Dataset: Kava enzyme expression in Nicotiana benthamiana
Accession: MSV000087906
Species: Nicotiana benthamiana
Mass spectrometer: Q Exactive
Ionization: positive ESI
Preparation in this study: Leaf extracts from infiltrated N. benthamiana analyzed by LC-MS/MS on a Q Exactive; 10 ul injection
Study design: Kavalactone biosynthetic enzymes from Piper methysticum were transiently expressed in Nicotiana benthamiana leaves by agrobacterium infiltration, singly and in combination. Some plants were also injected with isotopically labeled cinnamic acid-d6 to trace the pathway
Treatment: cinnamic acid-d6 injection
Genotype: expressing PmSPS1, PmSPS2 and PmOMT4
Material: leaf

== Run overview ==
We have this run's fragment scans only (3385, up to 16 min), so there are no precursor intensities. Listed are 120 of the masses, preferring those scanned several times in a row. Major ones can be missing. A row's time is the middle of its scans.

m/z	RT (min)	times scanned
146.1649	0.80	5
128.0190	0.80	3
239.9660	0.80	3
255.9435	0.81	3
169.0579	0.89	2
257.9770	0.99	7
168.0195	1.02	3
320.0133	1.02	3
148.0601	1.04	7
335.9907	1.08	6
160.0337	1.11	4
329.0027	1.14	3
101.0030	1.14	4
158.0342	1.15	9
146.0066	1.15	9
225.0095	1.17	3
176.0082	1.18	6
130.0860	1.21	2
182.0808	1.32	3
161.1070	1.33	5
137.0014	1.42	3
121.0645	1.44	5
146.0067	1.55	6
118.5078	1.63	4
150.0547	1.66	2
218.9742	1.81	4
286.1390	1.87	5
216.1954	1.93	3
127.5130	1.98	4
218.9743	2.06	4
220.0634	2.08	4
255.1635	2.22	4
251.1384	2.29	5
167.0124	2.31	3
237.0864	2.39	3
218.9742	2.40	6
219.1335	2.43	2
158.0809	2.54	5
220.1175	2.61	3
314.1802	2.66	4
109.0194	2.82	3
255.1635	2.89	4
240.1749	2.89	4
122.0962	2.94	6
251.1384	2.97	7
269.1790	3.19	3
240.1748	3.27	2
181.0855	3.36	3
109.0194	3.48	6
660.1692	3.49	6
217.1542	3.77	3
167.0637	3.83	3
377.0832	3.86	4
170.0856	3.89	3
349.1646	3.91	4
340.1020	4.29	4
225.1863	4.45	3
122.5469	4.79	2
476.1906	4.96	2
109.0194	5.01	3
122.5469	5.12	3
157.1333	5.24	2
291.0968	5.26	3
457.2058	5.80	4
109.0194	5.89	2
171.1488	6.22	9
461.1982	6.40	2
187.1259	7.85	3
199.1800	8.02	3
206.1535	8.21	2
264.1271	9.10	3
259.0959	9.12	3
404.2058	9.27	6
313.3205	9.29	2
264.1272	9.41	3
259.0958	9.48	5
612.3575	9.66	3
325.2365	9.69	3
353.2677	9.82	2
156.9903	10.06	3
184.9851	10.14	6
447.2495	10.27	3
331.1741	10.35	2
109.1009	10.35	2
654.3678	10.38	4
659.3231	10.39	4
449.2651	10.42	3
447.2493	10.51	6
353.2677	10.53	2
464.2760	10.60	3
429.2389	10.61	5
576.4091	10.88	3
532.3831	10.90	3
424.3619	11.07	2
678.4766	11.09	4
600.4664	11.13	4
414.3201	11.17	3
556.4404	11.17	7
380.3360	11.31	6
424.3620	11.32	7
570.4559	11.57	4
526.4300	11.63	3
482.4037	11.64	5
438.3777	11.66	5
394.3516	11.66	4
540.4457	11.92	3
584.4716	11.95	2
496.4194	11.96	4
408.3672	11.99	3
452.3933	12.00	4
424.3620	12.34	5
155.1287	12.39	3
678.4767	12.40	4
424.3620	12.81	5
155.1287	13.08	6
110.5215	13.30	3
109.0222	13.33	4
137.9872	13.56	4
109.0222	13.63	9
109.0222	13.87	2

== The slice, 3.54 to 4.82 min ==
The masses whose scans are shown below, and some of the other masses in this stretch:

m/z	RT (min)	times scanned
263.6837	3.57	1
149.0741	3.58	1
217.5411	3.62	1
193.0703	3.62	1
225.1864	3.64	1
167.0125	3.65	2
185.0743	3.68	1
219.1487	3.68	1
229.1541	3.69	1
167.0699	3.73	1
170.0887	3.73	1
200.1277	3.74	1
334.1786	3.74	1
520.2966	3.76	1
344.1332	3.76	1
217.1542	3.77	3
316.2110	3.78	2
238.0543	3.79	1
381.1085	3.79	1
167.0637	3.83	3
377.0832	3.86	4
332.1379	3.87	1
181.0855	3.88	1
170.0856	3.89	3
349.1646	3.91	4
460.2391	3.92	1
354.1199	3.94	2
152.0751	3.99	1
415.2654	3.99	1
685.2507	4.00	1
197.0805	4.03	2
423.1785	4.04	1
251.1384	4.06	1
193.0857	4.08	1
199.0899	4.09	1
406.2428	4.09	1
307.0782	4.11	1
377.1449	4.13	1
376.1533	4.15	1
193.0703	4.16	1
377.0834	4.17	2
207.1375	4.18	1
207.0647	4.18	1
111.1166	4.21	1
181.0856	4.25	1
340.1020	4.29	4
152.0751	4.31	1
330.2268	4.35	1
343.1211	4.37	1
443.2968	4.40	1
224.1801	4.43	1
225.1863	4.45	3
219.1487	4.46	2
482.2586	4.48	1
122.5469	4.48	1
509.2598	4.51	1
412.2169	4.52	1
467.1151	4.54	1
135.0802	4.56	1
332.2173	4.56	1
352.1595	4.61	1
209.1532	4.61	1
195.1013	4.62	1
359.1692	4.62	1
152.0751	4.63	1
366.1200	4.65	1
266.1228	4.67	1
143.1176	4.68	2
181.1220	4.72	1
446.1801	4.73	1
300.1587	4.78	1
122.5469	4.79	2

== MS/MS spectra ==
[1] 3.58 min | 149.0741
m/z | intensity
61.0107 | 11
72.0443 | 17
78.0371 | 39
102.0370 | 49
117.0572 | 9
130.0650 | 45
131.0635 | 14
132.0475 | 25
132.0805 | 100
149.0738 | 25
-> Ion formula C5H13N2OS+; adduct and structure open.
Annotated peaks: m/z 61.0107 C2H5S+ (loss of C3H8N2O); m/z 72.0443 C3H6NO+ (loss of C2H7NS); m/z 78.0371 C2H8NS+ (loss of C3H5NO); m/z 102.0370 C4H8NS+ (loss of CH5NO); m/z 131.0635 C5H11N2S+ (loss of H2O); m/z 132.0475 C5H10NOS+ (loss of NH3); m/z 149.0738 precursor

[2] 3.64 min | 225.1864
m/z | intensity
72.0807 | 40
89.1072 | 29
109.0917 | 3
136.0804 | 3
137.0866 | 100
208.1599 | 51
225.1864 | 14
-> Losses from the precursor: NH3 to 208.1599. No confident formula. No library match.

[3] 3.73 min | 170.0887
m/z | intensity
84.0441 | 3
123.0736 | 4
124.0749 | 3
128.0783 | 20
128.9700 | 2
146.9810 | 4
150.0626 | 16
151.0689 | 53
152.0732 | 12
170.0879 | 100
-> Losses from the precursor: C2H2O to 128.0783. No confident formula. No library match.

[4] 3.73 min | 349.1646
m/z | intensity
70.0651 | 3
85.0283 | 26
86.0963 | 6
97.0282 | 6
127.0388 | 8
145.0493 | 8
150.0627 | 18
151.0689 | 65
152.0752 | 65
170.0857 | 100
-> Fragments with one fitting formula: 145.0493 C6H9O4+, 127.0388 C6H7O3+, 97.0282 C5H5O2+, 86.0963 C5H12N+, 85.0283 C4H5O2+. No confident formula. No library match.

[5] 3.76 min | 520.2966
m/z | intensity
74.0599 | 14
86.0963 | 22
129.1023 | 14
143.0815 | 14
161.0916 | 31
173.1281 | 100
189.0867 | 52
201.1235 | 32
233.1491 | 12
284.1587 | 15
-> Ion C22H42N5O9+, likely [M+H]+ of C22H41N5O9; structure open.
Annotated peaks: m/z 74.0599 C3H8NO+; m/z 86.0963 C5H12N+; m/z 129.1023 C6H13N2O+; m/z 143.0815 C6H11N2O2+; m/z 161.0916 C6H13N2O3+; m/z 173.1281 C8H17N2O2+; m/z 189.0867 C7H13N2O4+; m/z 201.1235 C9H17N2O3+; m/z 233.1491 C10H21N2O4+

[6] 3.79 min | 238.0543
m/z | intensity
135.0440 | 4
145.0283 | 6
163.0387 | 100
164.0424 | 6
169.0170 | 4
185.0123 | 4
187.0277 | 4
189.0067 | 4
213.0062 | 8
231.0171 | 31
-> Reads as calcium adduct ion (CaC7H18O4S+).

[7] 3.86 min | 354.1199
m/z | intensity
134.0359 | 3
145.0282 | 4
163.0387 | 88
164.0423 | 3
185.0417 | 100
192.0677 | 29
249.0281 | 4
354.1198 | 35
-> Losses from the precursor: C6H10O5 to 192.0677. Candidate ion formulas, none certain: C11H27NNaO6P2+ 0.11. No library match.

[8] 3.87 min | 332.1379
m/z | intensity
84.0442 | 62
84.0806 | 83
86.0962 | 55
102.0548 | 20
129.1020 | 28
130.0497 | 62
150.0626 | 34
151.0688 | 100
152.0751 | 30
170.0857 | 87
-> Losses from the precursor: C6H10O5 to 170.0857. Fragments with one fitting formula: 130.0497 C5H8NO3+, 129.1020 C6H13N2O+, 102.0548 C4H8NO2+, 86.0962 C5H12N+, 84.0806 C5H10N+, 84.0442 C4H6NO+. Often a marker: 86.0962 (leucine or isoleucine immonium), 84.0806 (lysine or pipecolate immonium), 84.0442 (glutamate or glutamine fragment); isomers are possible. No confident formula. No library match.

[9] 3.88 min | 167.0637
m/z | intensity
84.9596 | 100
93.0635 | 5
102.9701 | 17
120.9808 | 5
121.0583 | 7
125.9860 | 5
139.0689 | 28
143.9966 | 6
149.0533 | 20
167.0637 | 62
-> Losses from the precursor: H2O to 149.0533, CO to 139.0689. No confident formula. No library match.

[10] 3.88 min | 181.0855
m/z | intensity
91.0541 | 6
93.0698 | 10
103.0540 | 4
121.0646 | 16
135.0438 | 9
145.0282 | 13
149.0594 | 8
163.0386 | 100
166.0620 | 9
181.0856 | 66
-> Ion formula C10H13O3+; adduct and structure open. Some main peaks are unassigned, so the spectrum may be mixed.

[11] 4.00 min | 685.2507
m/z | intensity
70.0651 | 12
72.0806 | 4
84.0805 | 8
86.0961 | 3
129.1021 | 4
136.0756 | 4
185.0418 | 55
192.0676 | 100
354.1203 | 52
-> Fragments with one fitting formula: 84.0805 C5H10N+, 70.0651 C4H8N+. No confident formula. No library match.

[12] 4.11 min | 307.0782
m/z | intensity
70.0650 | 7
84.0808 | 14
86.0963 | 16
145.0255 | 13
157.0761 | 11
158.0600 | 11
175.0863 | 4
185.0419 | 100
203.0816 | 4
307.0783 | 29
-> Losses from the precursor: C6H10O5 to 145.0255. Fragments with one fitting formula: 86.0963 C5H12N+, 84.0808 C5H10N+, 70.0650 C4H8N+. Often a marker: 86.0963 (leucine or isoleucine immonium); isomers are possible. No confident formula. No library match.

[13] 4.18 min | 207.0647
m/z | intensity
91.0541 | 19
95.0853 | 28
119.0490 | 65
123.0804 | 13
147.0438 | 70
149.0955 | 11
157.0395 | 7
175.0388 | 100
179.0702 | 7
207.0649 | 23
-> Ion formula C11H11O4+; adduct and structure open. Class: Cinnamic acids and derivatives.
Annotated peaks: m/z 91.0541 C7H7+; m/z 119.0490 C8H7O+ (loss of C3H4O3); m/z 123.0804 C8H11O+ (loss of C3O3); m/z 147.0438 C9H7O2+ (loss of C2H4O2); m/z 175.0388 C10H7O3+ (loss of CH4O); m/z 179.0702 C10H11O3+ (loss of CO); m/z 207.0649 precursor

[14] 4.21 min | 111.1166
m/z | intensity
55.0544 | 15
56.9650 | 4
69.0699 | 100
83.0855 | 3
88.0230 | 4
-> Ion formula C8H15+; adduct and structure open.
Annotated peaks: m/z 55.0544 C4H7+ (loss of C4H8); m/z 69.0699 C5H9+ (loss of C3H6)

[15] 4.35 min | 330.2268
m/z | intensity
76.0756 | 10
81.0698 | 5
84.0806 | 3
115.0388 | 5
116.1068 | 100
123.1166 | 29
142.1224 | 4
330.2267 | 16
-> Ion C17H32NO5+, likely [M+H]+ of C17H31NO5; structure open. Class: Fatty Acyls.
Annotated peaks: m/z 76.0756 C3H10NO+; m/z 81.0698 C6H9+; m/z 115.0388 C5H7O3+; m/z 116.1068 C6H14NO+; m/z 123.1166 C9H15+; m/z 142.1224 C8H16NO+; m/z 330.2267 precursor
Candidates for C17H31NO5 [M+H]+, with the chance of each: COCCN1C(C)(C)CC(OC(=O)CCCC(=O)O)CC1(C)C (in silico) (9%); COCCN1C(C)(C)CC(OC(=O)CCC(=O)OC)CC1(C)C (in silico) (6%); not listed (85%)

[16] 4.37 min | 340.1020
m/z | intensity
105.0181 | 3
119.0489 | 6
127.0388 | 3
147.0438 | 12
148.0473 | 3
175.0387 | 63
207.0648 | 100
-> Ion formula C15H18NO8+; adduct and structure open.
Annotated peaks: m/z 119.0489 C8H7O+; m/z 147.0438 C9H7O2+; m/z 175.0387 C10H7O3+; m/z 207.0648 C11H11O4+

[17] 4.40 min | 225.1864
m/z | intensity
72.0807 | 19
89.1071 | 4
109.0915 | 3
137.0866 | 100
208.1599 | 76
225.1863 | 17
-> Losses from the precursor: NH3 to 208.1599. No confident formula. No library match.

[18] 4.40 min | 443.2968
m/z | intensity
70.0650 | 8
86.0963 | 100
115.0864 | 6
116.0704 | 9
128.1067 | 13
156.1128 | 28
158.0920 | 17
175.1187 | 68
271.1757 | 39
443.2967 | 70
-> Ion C20H39N6O5+, likely [M+H]+ of C20H38N6O5; structure open.
Annotated peaks: m/z 70.0650 C4H8N+; m/z 86.0963 C5H12N+; m/z 115.0864 C5H11N2O+; m/z 116.0704 C5H10NO2+; m/z 128.1067 C7H14NO+; m/z 156.1128 C7H14N3O+; m/z 158.0920 C6H12N3O2+; m/z 175.1187 C6H15N4O2+; m/z 271.1757 C12H23N4O3+; m/z 443.2967 precursor

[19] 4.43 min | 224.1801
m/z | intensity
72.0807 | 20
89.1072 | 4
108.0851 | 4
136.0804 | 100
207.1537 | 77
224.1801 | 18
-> Losses from the precursor: NH3 to 207.1537. No confident formula. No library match.

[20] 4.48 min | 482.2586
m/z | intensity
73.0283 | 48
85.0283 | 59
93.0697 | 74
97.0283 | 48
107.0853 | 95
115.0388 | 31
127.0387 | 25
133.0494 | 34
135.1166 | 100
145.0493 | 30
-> Ion C21H40NO11+, likely [M+NH4]+ of C21H36O11; structure open. Class: Prenol lipids.
Annotated peaks: m/z 73.0283 C3H5O2+; m/z 85.0283 C4H5O2+; m/z 93.0697 C7H9+; m/z 97.0283 C5H5O2+; m/z 107.0853 C8H11+; m/z 115.0388 C5H7O3+; m/z 127.0387 C6H7O3+; m/z 133.0494 C5H9O4+; m/z 135.1166 C10H15+; m/z 145.0493 C6H9O4+

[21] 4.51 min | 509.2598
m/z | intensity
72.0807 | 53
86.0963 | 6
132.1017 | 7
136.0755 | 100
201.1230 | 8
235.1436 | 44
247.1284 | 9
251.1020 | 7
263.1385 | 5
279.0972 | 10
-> Ion C24H37N4O8+, likely [M+H]+ of C24H36N4O8; structure open. Class: Polypeptides.
Annotated peaks: m/z 72.0807 C4H10N+; m/z 86.0963 C5H12N+; m/z 132.1017 C6H14NO2+; m/z 136.0755 C8H10NO+; m/z 201.1230 C9H17N2O3+; m/z 235.1436 C13H19N2O2+; m/z 247.1284 C10H19N2O5+; m/z 251.1020 C12H15N2O4+; m/z 263.1385 C14H19N2O3+; m/z 279.0972 C13H15N2O5+
Candidates for C24H36N4O8 [M+H]+, with the chance of each: CC(C)CC(NC(=O)C(CC(=O)O)NC(=O)C(Cc1ccc(O)cc1)NC(=O)C(N)C(C)C)C(=O)O (in silico) (13%); CCC(C)C(NC(=O)C(CC(=O)O)NC(=O)C(Cc1ccc(O)cc1)NC(=O)C(N)C(C)C)C(=O)O (in silico) (3%); not listed (84%)

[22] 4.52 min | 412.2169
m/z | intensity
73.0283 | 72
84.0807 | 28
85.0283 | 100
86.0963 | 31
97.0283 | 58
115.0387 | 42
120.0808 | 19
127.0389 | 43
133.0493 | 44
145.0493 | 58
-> Ion formula C17H34NO10+; adduct and structure open. Class: Fatty Acyls.
Annotated peaks: m/z 73.0283 C3H5O2+; m/z 85.0283 C4H5O2+; m/z 97.0283 C5H5O2+; m/z 115.0387 C5H7O3+; m/z 127.0389 C6H7O3+; m/z 133.0493 C5H9O4+; m/z 145.0493 C6H9O4+

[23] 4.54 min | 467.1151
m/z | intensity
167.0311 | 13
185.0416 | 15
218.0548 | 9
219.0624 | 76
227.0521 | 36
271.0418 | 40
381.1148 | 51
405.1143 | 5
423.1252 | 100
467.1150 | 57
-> Ion C19H24NaO12+, likely [M+Na]+ of C19H24O12; structure open. Class: Organooxygen compounds.
Annotated peaks: m/z 167.0311 C6H8NaO4+; m/z 185.0416 C6H10NaO5+; m/z 219.0624 C10H12NaO4+; m/z 227.0521 C8H12NaO6+; m/z 271.0418 C9H12NaO8+; m/z 381.1148 C16H22NaO9+ (loss of C3H2O3); m/z 405.1143 C18H22NaO9+ (loss of CH2O3); m/z 423.1252 C18H24NaO10+ (loss of CO2); m/z 467.1150 precursor

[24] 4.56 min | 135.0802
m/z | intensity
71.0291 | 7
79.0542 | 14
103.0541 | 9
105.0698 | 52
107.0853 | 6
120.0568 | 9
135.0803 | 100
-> Ion formula C9H11O+; adduct and structure open.
Annotated peaks: m/z 79.0542 C6H7+ (loss of C3H4O); m/z 103.0541 C8H7+ (loss of CH4O); m/z 105.0698 C8H9+ (loss of CH2O); m/z 107.0853 C8H11+ (loss of CO); m/z 120.0568 C8H8O+•; m/z 135.0803 precursor

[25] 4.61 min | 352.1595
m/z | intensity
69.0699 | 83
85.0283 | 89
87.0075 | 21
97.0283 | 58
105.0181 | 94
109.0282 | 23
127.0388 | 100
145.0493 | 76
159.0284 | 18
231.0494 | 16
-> Ion C14H26NO9+, likely [M+NH4]+ of C14H22O9; structure open.
Annotated peaks: m/z 69.0699 C5H9+; m/z 85.0283 C4H5O2+; m/z 87.0075 C3H3O3+; m/z 97.0283 C5H5O2+; m/z 105.0181 C3H5O4+; m/z 109.0282 C6H5O2+; m/z 127.0388 C6H7O3+; m/z 145.0493 C6H9O4+; m/z 159.0284 C6H7O5+
Candidates for C14H22O9 [M+NH4]+, with the chance of each: CC(C)=CCOC1OC(COC(=O)CC(=O)O)C(O)C(O)C1O (in silico) (10%); C=CC(C)(C)OC1OC(COC(=O)CC(=O)O)C(O)C(O)C1O (in silico) (4%); not listed (86%)

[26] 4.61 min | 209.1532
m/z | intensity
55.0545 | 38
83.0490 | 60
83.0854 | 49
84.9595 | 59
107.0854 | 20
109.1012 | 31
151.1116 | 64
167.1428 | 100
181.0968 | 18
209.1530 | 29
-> Ion formula C13H21O2+; adduct and structure open.
Annotated peaks: m/z 55.0545 C4H7+; m/z 83.0490 C5H7O+; m/z 83.0854 C6H11+; m/z 107.0854 C8H11+; m/z 109.1012 C8H13+; m/z 151.1116 C10H15O+ (loss of C3H6O); m/z 167.1428 C11H19O+ (loss of C2H2O); m/z 209.1530 precursor

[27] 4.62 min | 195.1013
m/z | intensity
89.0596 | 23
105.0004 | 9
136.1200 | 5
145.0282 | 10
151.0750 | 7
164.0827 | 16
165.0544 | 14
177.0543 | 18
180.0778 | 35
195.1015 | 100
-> Ion formula C11H15O3+; adduct and structure open.
Annotated peaks: m/z 151.0750 C9H11O2+ (loss of C2H4O); m/z 164.0827 C10H12O2+•; m/z 165.0544 C9H9O3+ (loss of C2H6); m/z 180.0778 C10H12O3+•; m/z 195.1015 precursor

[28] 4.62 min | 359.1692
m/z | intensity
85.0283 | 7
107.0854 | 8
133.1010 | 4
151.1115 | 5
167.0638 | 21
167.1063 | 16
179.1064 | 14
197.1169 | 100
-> Ion C17H27O8+, likely [M+H]+ of C17H26O8; structure open.
Annotated peaks: m/z 85.0283 C4H5O2+; m/z 107.0854 C8H11+; m/z 151.1115 C10H15O+; m/z 167.1063 C10H15O2+; m/z 179.1064 C11H15O2+; m/z 197.1169 C11H17O3+

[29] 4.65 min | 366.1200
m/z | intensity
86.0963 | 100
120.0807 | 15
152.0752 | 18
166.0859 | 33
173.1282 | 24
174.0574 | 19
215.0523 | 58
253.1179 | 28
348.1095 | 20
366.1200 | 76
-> Losses from the precursor: H2O to 348.1095. Fragments with one fitting formula: 173.1282 C8H17N2O2+, 120.0807 C8H10N+, 86.0963 C5H12N+. Often a marker: 86.0963 (leucine or isoleucine immonium); isomers are possible. No confident formula. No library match.

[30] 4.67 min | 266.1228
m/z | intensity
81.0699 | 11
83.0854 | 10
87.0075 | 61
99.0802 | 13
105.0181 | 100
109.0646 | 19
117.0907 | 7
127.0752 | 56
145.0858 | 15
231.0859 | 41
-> Ion formula C10H20NO7+; adduct and structure open.
Annotated peaks: m/z 81.0699 C6H9+; m/z 83.0854 C6H11+; m/z 87.0075 C3H3O3+; m/z 99.0802 C6H11O+; m/z 105.0181 C3H5O4+; m/z 109.0646 C7H9O+; m/z 117.0907 C6H13O2+; m/z 127.0752 C7H11O2+; m/z 145.0858 C7H13O3+; m/z 231.0859 C10H15O6+ (loss of H2O + NH3)

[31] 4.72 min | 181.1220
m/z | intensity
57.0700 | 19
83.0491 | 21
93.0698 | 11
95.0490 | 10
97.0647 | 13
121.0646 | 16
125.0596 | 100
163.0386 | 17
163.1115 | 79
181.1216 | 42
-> Ion formula C11H17O2+; adduct and structure open.
Annotated peaks: m/z 57.0700 C4H9+; m/z 83.0491 C5H7O+ (loss of C6H10O); m/z 93.0698 C7H9+ (loss of C4H8O2); m/z 95.0490 C6H7O+ (loss of C5H10O); m/z 97.0647 C6H9O+ (loss of C5H8O); m/z 121.0646 C8H9O+ (loss of C3H8O); m/z 125.0596 C7H9O2+ (loss of C4H8); m/z 163.1115 C11H15O+ (loss of H2O); m/z 181.1216 precursor

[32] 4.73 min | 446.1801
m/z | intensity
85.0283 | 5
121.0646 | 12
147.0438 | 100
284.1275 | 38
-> Tentatively O=C(C=Cc1ccc(OC2OC(CO)C(O)C(O)C2O)cc1)NCCc1ccc(O)cc1 or a related isomer (C23H27NO8, [M+H]+). Class: Organooxygen compounds.
Annotated peaks: m/z 85.0283 C4H5O2+; m/z 121.0646 C8H9O+; m/z 147.0438 C9H7O2+; m/z 284.1275 C17H18NO3+

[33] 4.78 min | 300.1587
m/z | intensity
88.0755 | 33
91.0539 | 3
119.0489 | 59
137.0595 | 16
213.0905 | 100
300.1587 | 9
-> Ion C18H22NO3+, likely [M+H]+ of C18H21NO3; structure open.
Annotated peaks: m/z 88.0755 C4H10NO+; m/z 119.0489 C8H7O+; m/z 137.0595 C8H9O2+; m/z 213.0905 C14H13O2+ (loss of C4H9NO); m/z 300.1587 precursor

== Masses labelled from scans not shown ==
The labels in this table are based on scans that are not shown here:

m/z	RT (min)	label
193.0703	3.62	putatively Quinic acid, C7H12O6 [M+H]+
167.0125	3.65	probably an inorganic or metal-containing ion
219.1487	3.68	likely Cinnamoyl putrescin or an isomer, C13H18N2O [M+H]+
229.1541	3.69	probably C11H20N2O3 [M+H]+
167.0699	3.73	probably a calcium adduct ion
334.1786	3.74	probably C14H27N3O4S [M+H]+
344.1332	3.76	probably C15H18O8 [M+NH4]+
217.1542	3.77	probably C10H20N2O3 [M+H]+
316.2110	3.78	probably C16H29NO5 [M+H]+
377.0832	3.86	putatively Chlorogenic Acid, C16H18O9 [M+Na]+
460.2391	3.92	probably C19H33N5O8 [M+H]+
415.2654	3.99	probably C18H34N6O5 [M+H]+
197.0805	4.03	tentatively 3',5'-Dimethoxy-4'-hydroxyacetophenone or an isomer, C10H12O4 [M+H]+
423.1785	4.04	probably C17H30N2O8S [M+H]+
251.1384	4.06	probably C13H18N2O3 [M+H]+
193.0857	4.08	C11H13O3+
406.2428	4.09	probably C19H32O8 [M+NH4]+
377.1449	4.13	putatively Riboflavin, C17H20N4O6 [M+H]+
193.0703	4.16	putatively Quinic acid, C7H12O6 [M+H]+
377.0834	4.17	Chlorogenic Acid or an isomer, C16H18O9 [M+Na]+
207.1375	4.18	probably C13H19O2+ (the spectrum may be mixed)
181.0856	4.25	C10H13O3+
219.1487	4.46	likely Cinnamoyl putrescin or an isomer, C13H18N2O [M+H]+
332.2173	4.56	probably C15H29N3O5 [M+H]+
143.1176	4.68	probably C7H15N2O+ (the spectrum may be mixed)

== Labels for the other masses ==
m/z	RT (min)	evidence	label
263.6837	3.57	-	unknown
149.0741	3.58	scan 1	C5H13N2OS+
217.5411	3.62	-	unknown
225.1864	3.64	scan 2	unknown
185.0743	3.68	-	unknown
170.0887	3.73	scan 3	unknown
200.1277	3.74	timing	probably [M+H-NH3]+ of the molecule that gives 217.1542 (C10H20N2O3)
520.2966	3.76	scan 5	probably C22H41N5O9 [M+H]+
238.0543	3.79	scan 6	probably a calcium adduct ion
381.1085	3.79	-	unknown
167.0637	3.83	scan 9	unknown
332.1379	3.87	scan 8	unknown
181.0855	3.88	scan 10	probably C10H13O3+ (the spectrum may be mixed)
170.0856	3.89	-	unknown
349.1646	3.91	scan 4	unknown
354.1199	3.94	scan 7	unknown
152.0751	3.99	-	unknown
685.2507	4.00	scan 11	unknown
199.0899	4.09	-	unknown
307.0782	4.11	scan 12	unknown
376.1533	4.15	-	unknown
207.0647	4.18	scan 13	C11H11O4+
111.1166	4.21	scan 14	C8H15+
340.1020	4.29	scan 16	C15H18NO8+
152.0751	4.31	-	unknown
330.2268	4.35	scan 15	probably C17H31NO5 [M+H]+
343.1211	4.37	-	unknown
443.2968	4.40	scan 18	probably C20H38N6O5 [M+H]+
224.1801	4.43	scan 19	unknown
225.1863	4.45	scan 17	unknown
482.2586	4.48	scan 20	probably C21H36O11 [M+NH4]+
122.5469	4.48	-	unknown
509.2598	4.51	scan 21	probably C24H36N4O8 [M+H]+
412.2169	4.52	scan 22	C17H34NO10+
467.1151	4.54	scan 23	probably C19H24O12 [M+Na]+
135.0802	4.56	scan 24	C9H11O+
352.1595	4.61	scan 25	probably C14H22O9 [M+NH4]+
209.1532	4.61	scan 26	C13H21O2+
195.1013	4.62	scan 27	C11H15O3+
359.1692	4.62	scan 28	probably C17H26O8 [M+H]+
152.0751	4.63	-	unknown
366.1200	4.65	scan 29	unknown
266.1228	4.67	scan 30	C10H20NO7+
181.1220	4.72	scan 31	C11H17O2+
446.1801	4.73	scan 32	tentatively O=C(C=Cc1ccc(OC2OC(CO)C(O)C(O)C2O)cc1)NCCc1ccc(O)cc1 or an isomer, C23H27NO8 [M+H]+
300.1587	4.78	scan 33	probably C18H21NO3 [M+H]+
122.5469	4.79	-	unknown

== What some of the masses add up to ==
- At 3.77 min, 2 masses probably come from one molecule, C10H20N2O3: 217.1542 [M+H]+ and 200.1277 [M+H-NH3]+.